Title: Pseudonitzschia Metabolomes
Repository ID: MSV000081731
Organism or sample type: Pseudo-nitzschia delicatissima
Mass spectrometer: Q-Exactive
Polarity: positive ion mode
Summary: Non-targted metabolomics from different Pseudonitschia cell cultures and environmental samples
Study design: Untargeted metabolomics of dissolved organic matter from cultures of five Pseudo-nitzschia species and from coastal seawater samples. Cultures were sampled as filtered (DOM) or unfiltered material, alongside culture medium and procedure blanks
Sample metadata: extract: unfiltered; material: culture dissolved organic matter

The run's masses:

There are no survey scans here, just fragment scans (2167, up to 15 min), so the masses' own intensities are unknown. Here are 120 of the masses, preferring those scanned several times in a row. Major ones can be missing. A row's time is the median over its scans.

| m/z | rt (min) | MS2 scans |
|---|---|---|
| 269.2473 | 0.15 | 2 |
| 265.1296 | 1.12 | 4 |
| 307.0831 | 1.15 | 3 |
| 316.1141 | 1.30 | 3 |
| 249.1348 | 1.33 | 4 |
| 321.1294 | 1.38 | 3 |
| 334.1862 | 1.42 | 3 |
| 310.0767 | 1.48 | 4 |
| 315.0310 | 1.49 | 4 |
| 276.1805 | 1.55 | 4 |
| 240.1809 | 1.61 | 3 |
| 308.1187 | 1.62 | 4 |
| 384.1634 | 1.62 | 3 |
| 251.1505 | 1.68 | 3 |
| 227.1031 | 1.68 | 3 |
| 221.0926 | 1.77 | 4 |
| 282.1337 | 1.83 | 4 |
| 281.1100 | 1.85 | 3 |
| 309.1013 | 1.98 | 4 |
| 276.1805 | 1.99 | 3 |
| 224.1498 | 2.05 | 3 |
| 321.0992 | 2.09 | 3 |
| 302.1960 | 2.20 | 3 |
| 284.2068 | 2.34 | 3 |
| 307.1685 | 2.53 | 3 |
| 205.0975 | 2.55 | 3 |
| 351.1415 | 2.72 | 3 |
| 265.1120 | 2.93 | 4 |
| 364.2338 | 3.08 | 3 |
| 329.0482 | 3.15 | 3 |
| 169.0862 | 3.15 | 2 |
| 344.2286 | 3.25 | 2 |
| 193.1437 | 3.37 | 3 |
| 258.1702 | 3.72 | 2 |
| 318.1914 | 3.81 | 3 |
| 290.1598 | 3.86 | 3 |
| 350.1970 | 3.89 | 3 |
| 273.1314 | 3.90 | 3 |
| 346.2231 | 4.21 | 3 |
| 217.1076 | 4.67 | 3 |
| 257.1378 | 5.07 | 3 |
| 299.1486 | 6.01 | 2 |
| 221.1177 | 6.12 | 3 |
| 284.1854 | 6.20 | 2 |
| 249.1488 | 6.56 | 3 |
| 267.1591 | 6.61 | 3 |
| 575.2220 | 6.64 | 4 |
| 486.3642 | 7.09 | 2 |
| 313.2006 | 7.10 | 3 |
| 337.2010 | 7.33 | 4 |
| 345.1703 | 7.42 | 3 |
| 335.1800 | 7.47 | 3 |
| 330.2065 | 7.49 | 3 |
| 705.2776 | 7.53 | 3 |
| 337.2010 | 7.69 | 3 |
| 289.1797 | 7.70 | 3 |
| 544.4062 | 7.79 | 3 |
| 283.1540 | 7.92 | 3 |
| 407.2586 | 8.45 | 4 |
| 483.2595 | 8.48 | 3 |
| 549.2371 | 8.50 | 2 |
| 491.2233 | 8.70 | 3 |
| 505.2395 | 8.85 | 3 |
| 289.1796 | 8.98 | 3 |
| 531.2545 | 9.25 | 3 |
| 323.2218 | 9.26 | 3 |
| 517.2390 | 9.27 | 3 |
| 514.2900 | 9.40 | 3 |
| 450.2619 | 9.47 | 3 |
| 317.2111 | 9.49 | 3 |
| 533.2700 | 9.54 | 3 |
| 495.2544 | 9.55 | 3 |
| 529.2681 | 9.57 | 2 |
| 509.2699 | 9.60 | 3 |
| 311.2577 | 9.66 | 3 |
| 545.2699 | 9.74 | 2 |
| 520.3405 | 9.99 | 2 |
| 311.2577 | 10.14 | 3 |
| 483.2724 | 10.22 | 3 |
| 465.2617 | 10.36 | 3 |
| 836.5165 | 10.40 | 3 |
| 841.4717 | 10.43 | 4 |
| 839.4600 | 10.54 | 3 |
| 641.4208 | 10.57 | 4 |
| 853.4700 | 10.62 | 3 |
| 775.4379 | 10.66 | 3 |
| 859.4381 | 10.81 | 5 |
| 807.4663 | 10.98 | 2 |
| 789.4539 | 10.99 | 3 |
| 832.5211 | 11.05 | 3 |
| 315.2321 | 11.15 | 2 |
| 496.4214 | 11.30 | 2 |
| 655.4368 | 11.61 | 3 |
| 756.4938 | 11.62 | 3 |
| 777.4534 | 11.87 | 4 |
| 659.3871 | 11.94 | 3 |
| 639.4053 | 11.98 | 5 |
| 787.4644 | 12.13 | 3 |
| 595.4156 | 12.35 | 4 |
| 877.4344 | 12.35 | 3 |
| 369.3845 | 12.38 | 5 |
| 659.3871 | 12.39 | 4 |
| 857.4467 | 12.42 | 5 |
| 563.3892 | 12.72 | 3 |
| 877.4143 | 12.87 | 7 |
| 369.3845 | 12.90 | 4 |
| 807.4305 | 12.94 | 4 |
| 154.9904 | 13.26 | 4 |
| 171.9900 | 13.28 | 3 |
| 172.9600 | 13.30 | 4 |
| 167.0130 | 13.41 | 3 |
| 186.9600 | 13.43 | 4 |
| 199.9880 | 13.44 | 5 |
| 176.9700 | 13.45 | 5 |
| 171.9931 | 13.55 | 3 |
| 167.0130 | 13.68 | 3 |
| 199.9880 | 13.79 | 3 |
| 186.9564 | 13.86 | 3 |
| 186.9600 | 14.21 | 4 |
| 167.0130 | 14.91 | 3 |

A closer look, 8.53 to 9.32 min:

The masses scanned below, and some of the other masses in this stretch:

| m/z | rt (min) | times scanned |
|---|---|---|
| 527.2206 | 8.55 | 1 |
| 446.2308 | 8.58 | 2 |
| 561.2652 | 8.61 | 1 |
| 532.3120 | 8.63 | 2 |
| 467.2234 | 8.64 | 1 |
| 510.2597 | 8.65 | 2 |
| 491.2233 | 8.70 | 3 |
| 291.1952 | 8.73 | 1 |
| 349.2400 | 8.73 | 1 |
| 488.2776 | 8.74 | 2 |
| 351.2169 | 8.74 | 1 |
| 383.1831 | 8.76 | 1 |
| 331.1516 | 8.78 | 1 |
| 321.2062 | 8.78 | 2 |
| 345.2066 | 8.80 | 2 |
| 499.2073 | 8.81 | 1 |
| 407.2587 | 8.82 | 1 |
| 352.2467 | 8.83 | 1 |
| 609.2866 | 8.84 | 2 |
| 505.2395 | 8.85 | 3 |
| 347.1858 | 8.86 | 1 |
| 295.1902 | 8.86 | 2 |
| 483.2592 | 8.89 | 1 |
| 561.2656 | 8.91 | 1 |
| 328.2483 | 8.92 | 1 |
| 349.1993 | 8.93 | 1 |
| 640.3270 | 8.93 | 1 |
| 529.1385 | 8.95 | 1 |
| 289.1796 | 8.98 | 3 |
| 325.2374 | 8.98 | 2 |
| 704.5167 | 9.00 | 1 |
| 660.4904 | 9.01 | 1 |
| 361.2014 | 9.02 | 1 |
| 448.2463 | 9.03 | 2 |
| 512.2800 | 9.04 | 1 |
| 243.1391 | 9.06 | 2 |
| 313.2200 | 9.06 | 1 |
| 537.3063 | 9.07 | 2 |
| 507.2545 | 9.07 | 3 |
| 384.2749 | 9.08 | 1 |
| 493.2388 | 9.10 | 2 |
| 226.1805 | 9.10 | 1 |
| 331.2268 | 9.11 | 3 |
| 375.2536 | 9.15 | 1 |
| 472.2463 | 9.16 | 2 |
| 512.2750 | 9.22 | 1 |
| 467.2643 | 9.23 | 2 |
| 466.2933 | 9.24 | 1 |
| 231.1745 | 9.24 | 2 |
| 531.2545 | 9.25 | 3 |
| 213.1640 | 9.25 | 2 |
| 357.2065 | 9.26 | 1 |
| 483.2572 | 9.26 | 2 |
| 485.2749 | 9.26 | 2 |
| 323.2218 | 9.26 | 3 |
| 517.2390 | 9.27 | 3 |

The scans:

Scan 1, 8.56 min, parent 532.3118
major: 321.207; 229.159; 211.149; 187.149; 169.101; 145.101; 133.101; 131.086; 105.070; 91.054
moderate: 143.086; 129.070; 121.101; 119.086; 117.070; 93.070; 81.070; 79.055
Ion C26H46NO10+, likely [M+NH4]+ of C26H42O10; structure open. Estimated probability 0.94.
Peaks:
  321.207 C19H29O4+
  229.159 C16H21O+
  211.149 C16H19+
  187.149 C14H19+
  169.101 C13H13+
  145.101 C11H13+
  143.086 C11H11+
  133.101 C10H13+
  131.086 C10H11+
  129.070 C10H9+
  121.101 C9H13+
  119.086 C9H11+
  117.070 C9H9+
  105.070 C8H9+
  93.070 C7H9+
  91.054 C7H7+
  81.070 C6H9+
  79.055 C6H7+

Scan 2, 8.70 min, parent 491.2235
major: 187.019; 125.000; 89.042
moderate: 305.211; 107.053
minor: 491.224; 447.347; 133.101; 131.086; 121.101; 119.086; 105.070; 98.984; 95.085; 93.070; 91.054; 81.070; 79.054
Fragments with one fitting formula: 93.070 C7H9+, 91.054 C7H7+, 79.054 C6H7+.

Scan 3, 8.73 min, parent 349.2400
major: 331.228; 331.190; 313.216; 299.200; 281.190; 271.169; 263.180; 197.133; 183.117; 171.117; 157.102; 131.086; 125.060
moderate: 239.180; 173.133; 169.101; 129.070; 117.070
Fragments with one fitting formula: 173.133 C13H17+, 171.117 C13H15+, 157.102 C12H13+, 131.086 C10H11+, 129.070 C10H9+, 125.060 C7H9O2+, 117.070 C9H9+.

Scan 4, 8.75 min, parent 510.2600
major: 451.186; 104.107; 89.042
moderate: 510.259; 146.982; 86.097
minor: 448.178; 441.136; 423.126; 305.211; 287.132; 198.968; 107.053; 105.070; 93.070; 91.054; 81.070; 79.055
Likely the lipid LPC 16:4 (C24H42NO7P, [M+Na]+). Estimated probability 0.72.
Peaks:
  510.259 C24H42NNaO7P+ precursor
  451.186 C21H33NaO7P+ loss of C3H9N
  305.211 C19H29O3+
  146.982 C2H5NaO4P+
  104.107 C5H14NO+
  93.070 C7H9+
  91.054 C7H7+
  86.097 C5H12N+

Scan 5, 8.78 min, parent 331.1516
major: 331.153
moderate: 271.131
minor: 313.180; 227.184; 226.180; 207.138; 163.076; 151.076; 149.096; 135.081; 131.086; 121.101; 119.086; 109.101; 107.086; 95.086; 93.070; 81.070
Ion C17H24NaO5+, likely [M+Na]+ of C17H24O5; structure open. Estimated probability 0.96.
Peaks:
  331.153 C17H24NaO5+ precursor
  271.131 C15H20NaO3+ loss of C2H4O2
  207.138 C13H19O2+
  163.076 C10H11O2+
  151.076 C9H11O2+
  149.096 C10H13O+
  135.081 C9H11O+
  131.086 C10H11+
  121.101 C9H13+
  119.086 C9H11+
  109.101 C8H13+
  107.086 C8H11+
  95.086 C7H11+
  93.070 C7H9+
  81.070 C6H9+

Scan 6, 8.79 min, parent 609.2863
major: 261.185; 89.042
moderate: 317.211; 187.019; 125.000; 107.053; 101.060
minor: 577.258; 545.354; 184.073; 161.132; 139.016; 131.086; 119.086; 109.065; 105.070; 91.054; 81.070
Fragments with one fitting formula: 131.086 C10H11+, 119.086 C9H11+, 109.065 C7H9O+, 105.070 C8H9+, 101.060 C5H9O2+, 91.054 C7H7+, 81.070 C6H9+.

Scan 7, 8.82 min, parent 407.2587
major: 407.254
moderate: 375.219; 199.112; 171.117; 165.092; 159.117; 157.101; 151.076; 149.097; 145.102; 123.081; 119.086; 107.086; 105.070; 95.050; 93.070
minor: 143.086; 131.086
Fragments with one fitting formula: 171.117 C13H15+, 165.092 C10H13O2+, 159.117 C12H15+, 157.101 C12H13+, 151.076 C9H11O2+, 149.097 C10H13O+, 145.102 C11H13+, 143.086 C11H11+, 131.086 C10H11+, 123.081 C8H11O+, 119.086 C9H11+, 107.086 C8H11+, 105.070 C8H9+, 95.050 C6H7O+, 93.070 C7H9+.

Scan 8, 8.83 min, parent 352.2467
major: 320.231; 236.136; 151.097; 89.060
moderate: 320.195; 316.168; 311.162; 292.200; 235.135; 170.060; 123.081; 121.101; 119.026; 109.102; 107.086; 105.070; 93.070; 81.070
Fragments with one fitting formula: 151.097 C6H15O4+, 123.081 C8H11O+, 121.101 C9H13+, 109.102 C8H13+, 107.086 C8H11+, 105.070 C8H9+, 93.070 C7H9+, 89.060 C4H9O2+, 81.070 C6H9+.

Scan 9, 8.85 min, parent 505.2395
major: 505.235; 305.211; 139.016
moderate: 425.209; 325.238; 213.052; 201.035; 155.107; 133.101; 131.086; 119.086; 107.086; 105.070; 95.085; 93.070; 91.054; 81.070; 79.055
Ion formula probably C25H38NaO9+. Another ion of the same compound would help confirm this. Estimated probability 0.58.
Peaks:
  325.238 C19H33O4+
  305.211 C19H29O3+
  213.052 C11H10NaO3+
  155.107 C9H15O2+
  133.101 C10H13+
  131.086 C10H11+
  119.086 C9H11+
  107.086 C8H11+
  105.070 C8H9+
  95.085 C7H11+
  93.070 C7H9+
  91.054 C7H7+
  81.070 C6H9+
  79.055 C6H7+

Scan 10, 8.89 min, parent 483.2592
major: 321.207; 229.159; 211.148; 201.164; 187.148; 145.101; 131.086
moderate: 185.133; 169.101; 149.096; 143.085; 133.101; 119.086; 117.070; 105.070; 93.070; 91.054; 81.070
The ion is C25H39O9+. Estimated probability 0.98.
Peaks:
  321.207 C19H29O4+
  229.159 C16H21O+
  211.148 C16H19+
  201.164 C15H21+
  187.148 C14H19+
  185.133 C14H17+
  169.101 C13H13+
  149.096 C10H13O+
  145.101 C11H13+
  143.085 C11H11+
  133.101 C10H13+
  131.086 C10H11+
  119.086 C9H11+
  117.070 C9H9+
  105.070 C8H9+
  93.070 C7H9+
  91.054 C7H7+
  81.070 C6H9+

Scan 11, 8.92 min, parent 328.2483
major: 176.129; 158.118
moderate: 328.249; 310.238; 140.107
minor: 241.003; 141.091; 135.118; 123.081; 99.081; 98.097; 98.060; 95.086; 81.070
Likely CC(C)CC1NC(=O)CCCCCCCC(C)OC(=O)CC1O or a close isomer (C18H33NO4, [M+H]+). Estimated probability 0.77.
Chance of each structure for C18H33NO4 [M+H]+:
  CC(C)CC1NC(=O)CCCCCCCC(C)OC(=O)CC1O 32%
  not listed 68%
Peaks:
  328.249 C18H34NO4+ precursor
  310.238 C18H32NO3+ loss of H2O
  176.129 C8H18NO3+
  158.118 C8H16NO2+
  141.091 C8H13O2+
  140.107 C8H14NO+
  123.081 C8H11O+
  99.081 C6H11O+
  95.086 C7H11+
  81.070 C6H9+

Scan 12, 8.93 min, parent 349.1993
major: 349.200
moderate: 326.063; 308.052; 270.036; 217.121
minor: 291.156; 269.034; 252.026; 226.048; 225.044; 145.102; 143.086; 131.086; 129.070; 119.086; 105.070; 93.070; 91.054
Ion C18H30NaO5+, likely [M+Na]+ of C18H30O5; structure open. A better scan would help confirm this. Estimated probability 0.73.
Peaks:
  349.200 C18H30NaO5+ precursor
  291.156 C15H24NaO4+ loss of C3H6O
  217.121 C12H18NaO2+
  145.102 C11H13+
  143.086 C11H11+
  131.086 C10H11+
  129.070 C10H9+
  119.086 C9H11+
  105.070 C8H9+
  93.070 C7H9+
  91.054 C7H7+

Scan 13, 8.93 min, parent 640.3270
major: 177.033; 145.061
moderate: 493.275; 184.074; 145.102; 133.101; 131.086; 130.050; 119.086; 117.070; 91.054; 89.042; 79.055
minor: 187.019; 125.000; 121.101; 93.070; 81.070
Candidate ion formulas, none certain: C31H50N3O9S+ 0.41. Fragments with one fitting formula: 145.102 C11H13+, 145.061 C5H9N2O3+, 133.101 C10H13+, 131.086 C10H11+, 130.050 C5H8NO3+, 121.101 C9H13+, 119.086 C9H11+, 117.070 C9H9+, 93.070 C7H9+, 91.054 C7H7+, 81.070 C6H9+, 79.055 C6H7+.

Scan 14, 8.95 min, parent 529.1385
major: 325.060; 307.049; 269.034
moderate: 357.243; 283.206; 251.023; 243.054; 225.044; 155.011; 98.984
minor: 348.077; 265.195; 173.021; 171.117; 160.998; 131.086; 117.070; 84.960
Fragments with one fitting formula: 171.117 C13H15+, 131.086 C10H11+, 117.070 C9H9+.

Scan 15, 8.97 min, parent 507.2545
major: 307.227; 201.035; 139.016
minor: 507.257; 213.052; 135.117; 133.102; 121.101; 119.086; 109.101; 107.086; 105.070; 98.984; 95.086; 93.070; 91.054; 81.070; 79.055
Fragments with one fitting formula: 121.101 C9H13+, 95.086 C7H11+, 93.070 C7H9+, 81.070 C6H9+, 79.055 C6H7+.

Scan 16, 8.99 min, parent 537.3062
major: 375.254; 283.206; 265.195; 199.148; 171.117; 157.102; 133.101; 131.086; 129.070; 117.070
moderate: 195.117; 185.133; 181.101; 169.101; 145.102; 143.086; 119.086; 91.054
The ion is C29H45O9+. Estimated probability 0.99.
Peaks:
  375.254 C23H35O4+
  283.206 C20H27O+
  265.195 C20H25+
  199.148 C15H19+
  195.117 C15H15+
  185.133 C14H17+
  181.101 C14H13+
  171.117 C13H15+
  169.101 C13H13+
  157.102 C12H13+
  145.102 C11H13+
  143.086 C11H11+
  133.101 C10H13+
  131.086 C10H11+
  129.070 C10H9+
  119.086 C9H11+
  117.070 C9H9+
  91.054 C7H7+

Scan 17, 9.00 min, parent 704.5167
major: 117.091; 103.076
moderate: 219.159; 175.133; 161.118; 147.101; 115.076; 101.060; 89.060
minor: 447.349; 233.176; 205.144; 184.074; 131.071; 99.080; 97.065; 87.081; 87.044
Ion C34H74NO13+, likely [M+NH4]+ of C34H70O13; structure open. Estimated probability 0.73. Likely class: Organooxygen compounds.
Peaks:
  219.159 C11H23O4+
  175.133 C9H19O3+
  161.118 C8H17O3+
  147.101 C7H15O3+
  117.091 C6H13O2+
  115.076 C6H11O2+
  103.076 C5H11O2+
  101.060 C5H9O2+
  99.080 C6H11O+
  89.060 C4H9O2+
  87.044 C4H7O2+

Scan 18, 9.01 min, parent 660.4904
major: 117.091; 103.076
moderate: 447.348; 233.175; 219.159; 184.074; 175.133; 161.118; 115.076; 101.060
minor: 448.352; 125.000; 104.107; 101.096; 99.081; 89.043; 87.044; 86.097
Fragments with one fitting formula: 161.118 C8H17O3+, 117.091 C6H13O2+, 115.076 C6H11O2+, 104.107 C5H14NO+, 103.076 C5H11O2+, 101.096 C6H13O+, 101.060 C5H9O2+, 99.081 C6H11O+, 86.097 C5H12N+.

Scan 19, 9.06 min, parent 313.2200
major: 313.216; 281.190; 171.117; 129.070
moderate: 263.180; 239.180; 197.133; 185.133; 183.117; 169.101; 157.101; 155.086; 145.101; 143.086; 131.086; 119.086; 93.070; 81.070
Fragments with one fitting formula: 93.070 C7H9+, 81.070 C6H9+.

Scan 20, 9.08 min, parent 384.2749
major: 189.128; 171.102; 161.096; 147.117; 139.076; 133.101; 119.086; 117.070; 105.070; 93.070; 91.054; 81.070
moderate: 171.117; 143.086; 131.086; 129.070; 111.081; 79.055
Ion C21H38NO5+, likely [M+NH4]+ of C21H34O5; structure open. Estimated probability 0.88.
Peaks:
  189.128 C13H17O+
  171.117 C13H15+
  171.102 C9H15O3+
  161.096 C11H13O+
  147.117 C11H15+
  143.086 C11H11+
  139.076 C8H11O2+
  133.101 C10H13+
  131.086 C10H11+
  129.070 C10H9+
  119.086 C9H11+
  117.070 C9H9+
  111.081 C7H11O+
  105.070 C8H9+
  93.070 C7H9+
  91.054 C7H7+
  81.070 C6H9+
  79.055 C6H7+

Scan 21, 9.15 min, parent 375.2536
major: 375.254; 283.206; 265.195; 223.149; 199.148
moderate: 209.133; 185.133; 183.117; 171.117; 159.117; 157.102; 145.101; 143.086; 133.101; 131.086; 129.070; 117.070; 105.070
The ion is C23H35O4+. Estimated probability 1.00.
Peaks:
  375.254 C23H35O4+ precursor
  283.206 C20H27O+ loss of C3H8O3
  265.195 C20H25+
  199.148 C15H19+
  185.133 C14H17+
  183.117 C14H15+
  171.117 C13H15+
  159.117 C12H15+
  157.102 C12H13+
  145.101 C11H13+
  143.086 C11H11+
  133.101 C10H13+
  131.086 C10H11+
  129.070 C10H9+
  117.070 C9H9+
  105.070 C8H9+

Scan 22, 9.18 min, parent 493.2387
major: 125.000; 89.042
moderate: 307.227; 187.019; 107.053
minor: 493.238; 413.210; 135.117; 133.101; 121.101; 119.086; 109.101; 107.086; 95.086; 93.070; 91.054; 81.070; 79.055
Fragments with one fitting formula: 121.101 C9H13+, 95.086 C7H11+, 93.070 C7H9+, 81.070 C6H9+, 79.055 C6H7+.

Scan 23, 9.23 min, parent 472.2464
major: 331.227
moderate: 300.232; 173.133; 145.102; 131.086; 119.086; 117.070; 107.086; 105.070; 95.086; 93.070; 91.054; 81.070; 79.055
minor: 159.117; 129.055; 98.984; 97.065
lysophosphatidylethanolamine; LPE 18:5; C23H38NO7P; [M+H]+.
Peaks:
  331.227 C21H31O3+
  300.232 C20H30NO+
  173.133 C13H17+
  159.117 C12H15+
  145.102 C11H13+
  131.086 C10H11+
  129.055 C6H9O3+
  119.086 C9H11+
  117.070 C9H9+
  107.086 C8H11+
  105.070 C8H9+
  98.984 H4O4P+
  97.065 C6H9O+
  95.086 C7H11+
  93.070 C7H9+
  91.054 C7H7+
  81.070 C6H9+
  79.055 C6H7+

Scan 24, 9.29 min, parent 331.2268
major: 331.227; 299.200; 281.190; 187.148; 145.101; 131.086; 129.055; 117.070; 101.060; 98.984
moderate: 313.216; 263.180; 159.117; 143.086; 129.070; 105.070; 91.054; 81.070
This mass peaks at the same time as that of scan 20, and together they fit one molecule, C21H34O5, as [M+NH4]+ there and [M+H-2H2O]+ here. So this ion is probably C21H31O3+.
Peaks:
  331.227 C21H31O3+ precursor
  313.216 C21H29O2+ loss of H2O
  299.200 C20H27O2+ loss of CH4O
  281.190 C20H25O+
  263.180 C20H23+
  187.148 C14H19+
  159.117 C12H15+
  145.101 C11H13+
  143.086 C11H11+
  131.086 C10H11+
  129.070 C10H9+
  129.055 C6H9O3+
  117.070 C9H9+
  105.070 C8H9+
  101.060 C5H9O2+
  91.054 C7H7+
  81.070 C6H9+

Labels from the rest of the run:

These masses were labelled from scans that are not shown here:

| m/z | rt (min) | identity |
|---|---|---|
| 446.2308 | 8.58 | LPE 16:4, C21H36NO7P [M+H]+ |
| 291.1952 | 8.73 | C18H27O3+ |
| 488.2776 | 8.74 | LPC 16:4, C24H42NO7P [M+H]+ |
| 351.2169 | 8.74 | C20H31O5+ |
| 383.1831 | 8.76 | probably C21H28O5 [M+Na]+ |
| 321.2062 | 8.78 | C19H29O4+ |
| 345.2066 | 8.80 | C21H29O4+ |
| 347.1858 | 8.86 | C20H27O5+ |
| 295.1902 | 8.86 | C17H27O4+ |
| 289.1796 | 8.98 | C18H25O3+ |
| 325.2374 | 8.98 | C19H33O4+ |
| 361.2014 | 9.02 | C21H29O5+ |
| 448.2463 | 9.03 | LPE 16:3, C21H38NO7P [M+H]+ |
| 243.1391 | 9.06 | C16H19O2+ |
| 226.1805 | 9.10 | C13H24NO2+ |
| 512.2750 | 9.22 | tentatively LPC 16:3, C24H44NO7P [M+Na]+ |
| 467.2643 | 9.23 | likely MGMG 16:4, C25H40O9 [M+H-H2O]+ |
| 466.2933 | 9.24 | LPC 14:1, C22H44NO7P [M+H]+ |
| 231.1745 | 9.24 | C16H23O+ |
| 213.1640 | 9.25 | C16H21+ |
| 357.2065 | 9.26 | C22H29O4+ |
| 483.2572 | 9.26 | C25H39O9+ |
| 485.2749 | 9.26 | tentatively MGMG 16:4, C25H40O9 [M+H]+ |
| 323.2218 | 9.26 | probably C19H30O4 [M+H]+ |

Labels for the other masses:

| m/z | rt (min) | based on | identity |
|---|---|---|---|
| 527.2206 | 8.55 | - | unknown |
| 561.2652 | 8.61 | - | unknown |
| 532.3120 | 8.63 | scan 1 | probably C26H42O10 [M+NH4]+ |
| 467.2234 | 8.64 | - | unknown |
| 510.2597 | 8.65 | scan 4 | likely LPC 16:4, C24H42NO7P [M+Na]+ |
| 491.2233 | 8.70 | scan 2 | unknown |
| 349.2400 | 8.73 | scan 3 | unknown |
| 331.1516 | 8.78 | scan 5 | probably C17H24O5 [M+Na]+ |
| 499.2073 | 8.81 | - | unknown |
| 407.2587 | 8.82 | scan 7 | unknown |
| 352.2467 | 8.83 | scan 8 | unknown |
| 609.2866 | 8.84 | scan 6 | unknown |
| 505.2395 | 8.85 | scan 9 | tentatively C25H38NaO9+ |
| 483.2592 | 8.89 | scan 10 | C25H39O9+ |
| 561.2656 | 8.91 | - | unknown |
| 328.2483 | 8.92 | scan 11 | likely CC(C)CC1NC(=O)CCCCCCCC(C)OC(=O)CC1O or an isomer, C18H33NO4 [M+H]+ |
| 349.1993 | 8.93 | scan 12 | probably C18H30O5 [M+Na]+ |
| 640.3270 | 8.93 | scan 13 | unknown |
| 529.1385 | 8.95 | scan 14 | unknown |
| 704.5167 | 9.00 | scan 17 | probably C34H70O13 [M+NH4]+ |
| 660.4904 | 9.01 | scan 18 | unknown |
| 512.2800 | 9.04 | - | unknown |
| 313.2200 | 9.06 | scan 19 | unknown |
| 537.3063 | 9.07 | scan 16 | C29H45O9+ |
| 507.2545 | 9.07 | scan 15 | unknown |
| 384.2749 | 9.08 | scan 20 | probably C21H34O5 [M+NH4]+ |
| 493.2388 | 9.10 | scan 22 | unknown |
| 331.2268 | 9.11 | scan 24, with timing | probably [M+H-2H2O]+ of the molecule that gives 384.2749 (C21H34O5) |
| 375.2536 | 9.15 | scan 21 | C23H35O4+ |
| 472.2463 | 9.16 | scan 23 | LPE 18:5, C23H38NO7P [M+H]+ |
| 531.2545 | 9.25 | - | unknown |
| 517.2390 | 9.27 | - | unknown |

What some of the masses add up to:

- At 9.08 min, 2 masses probably come from one molecule, C21H34O5: 384.2749 [M+NH4]+ and 331.2268 [M+H-2H2O]+.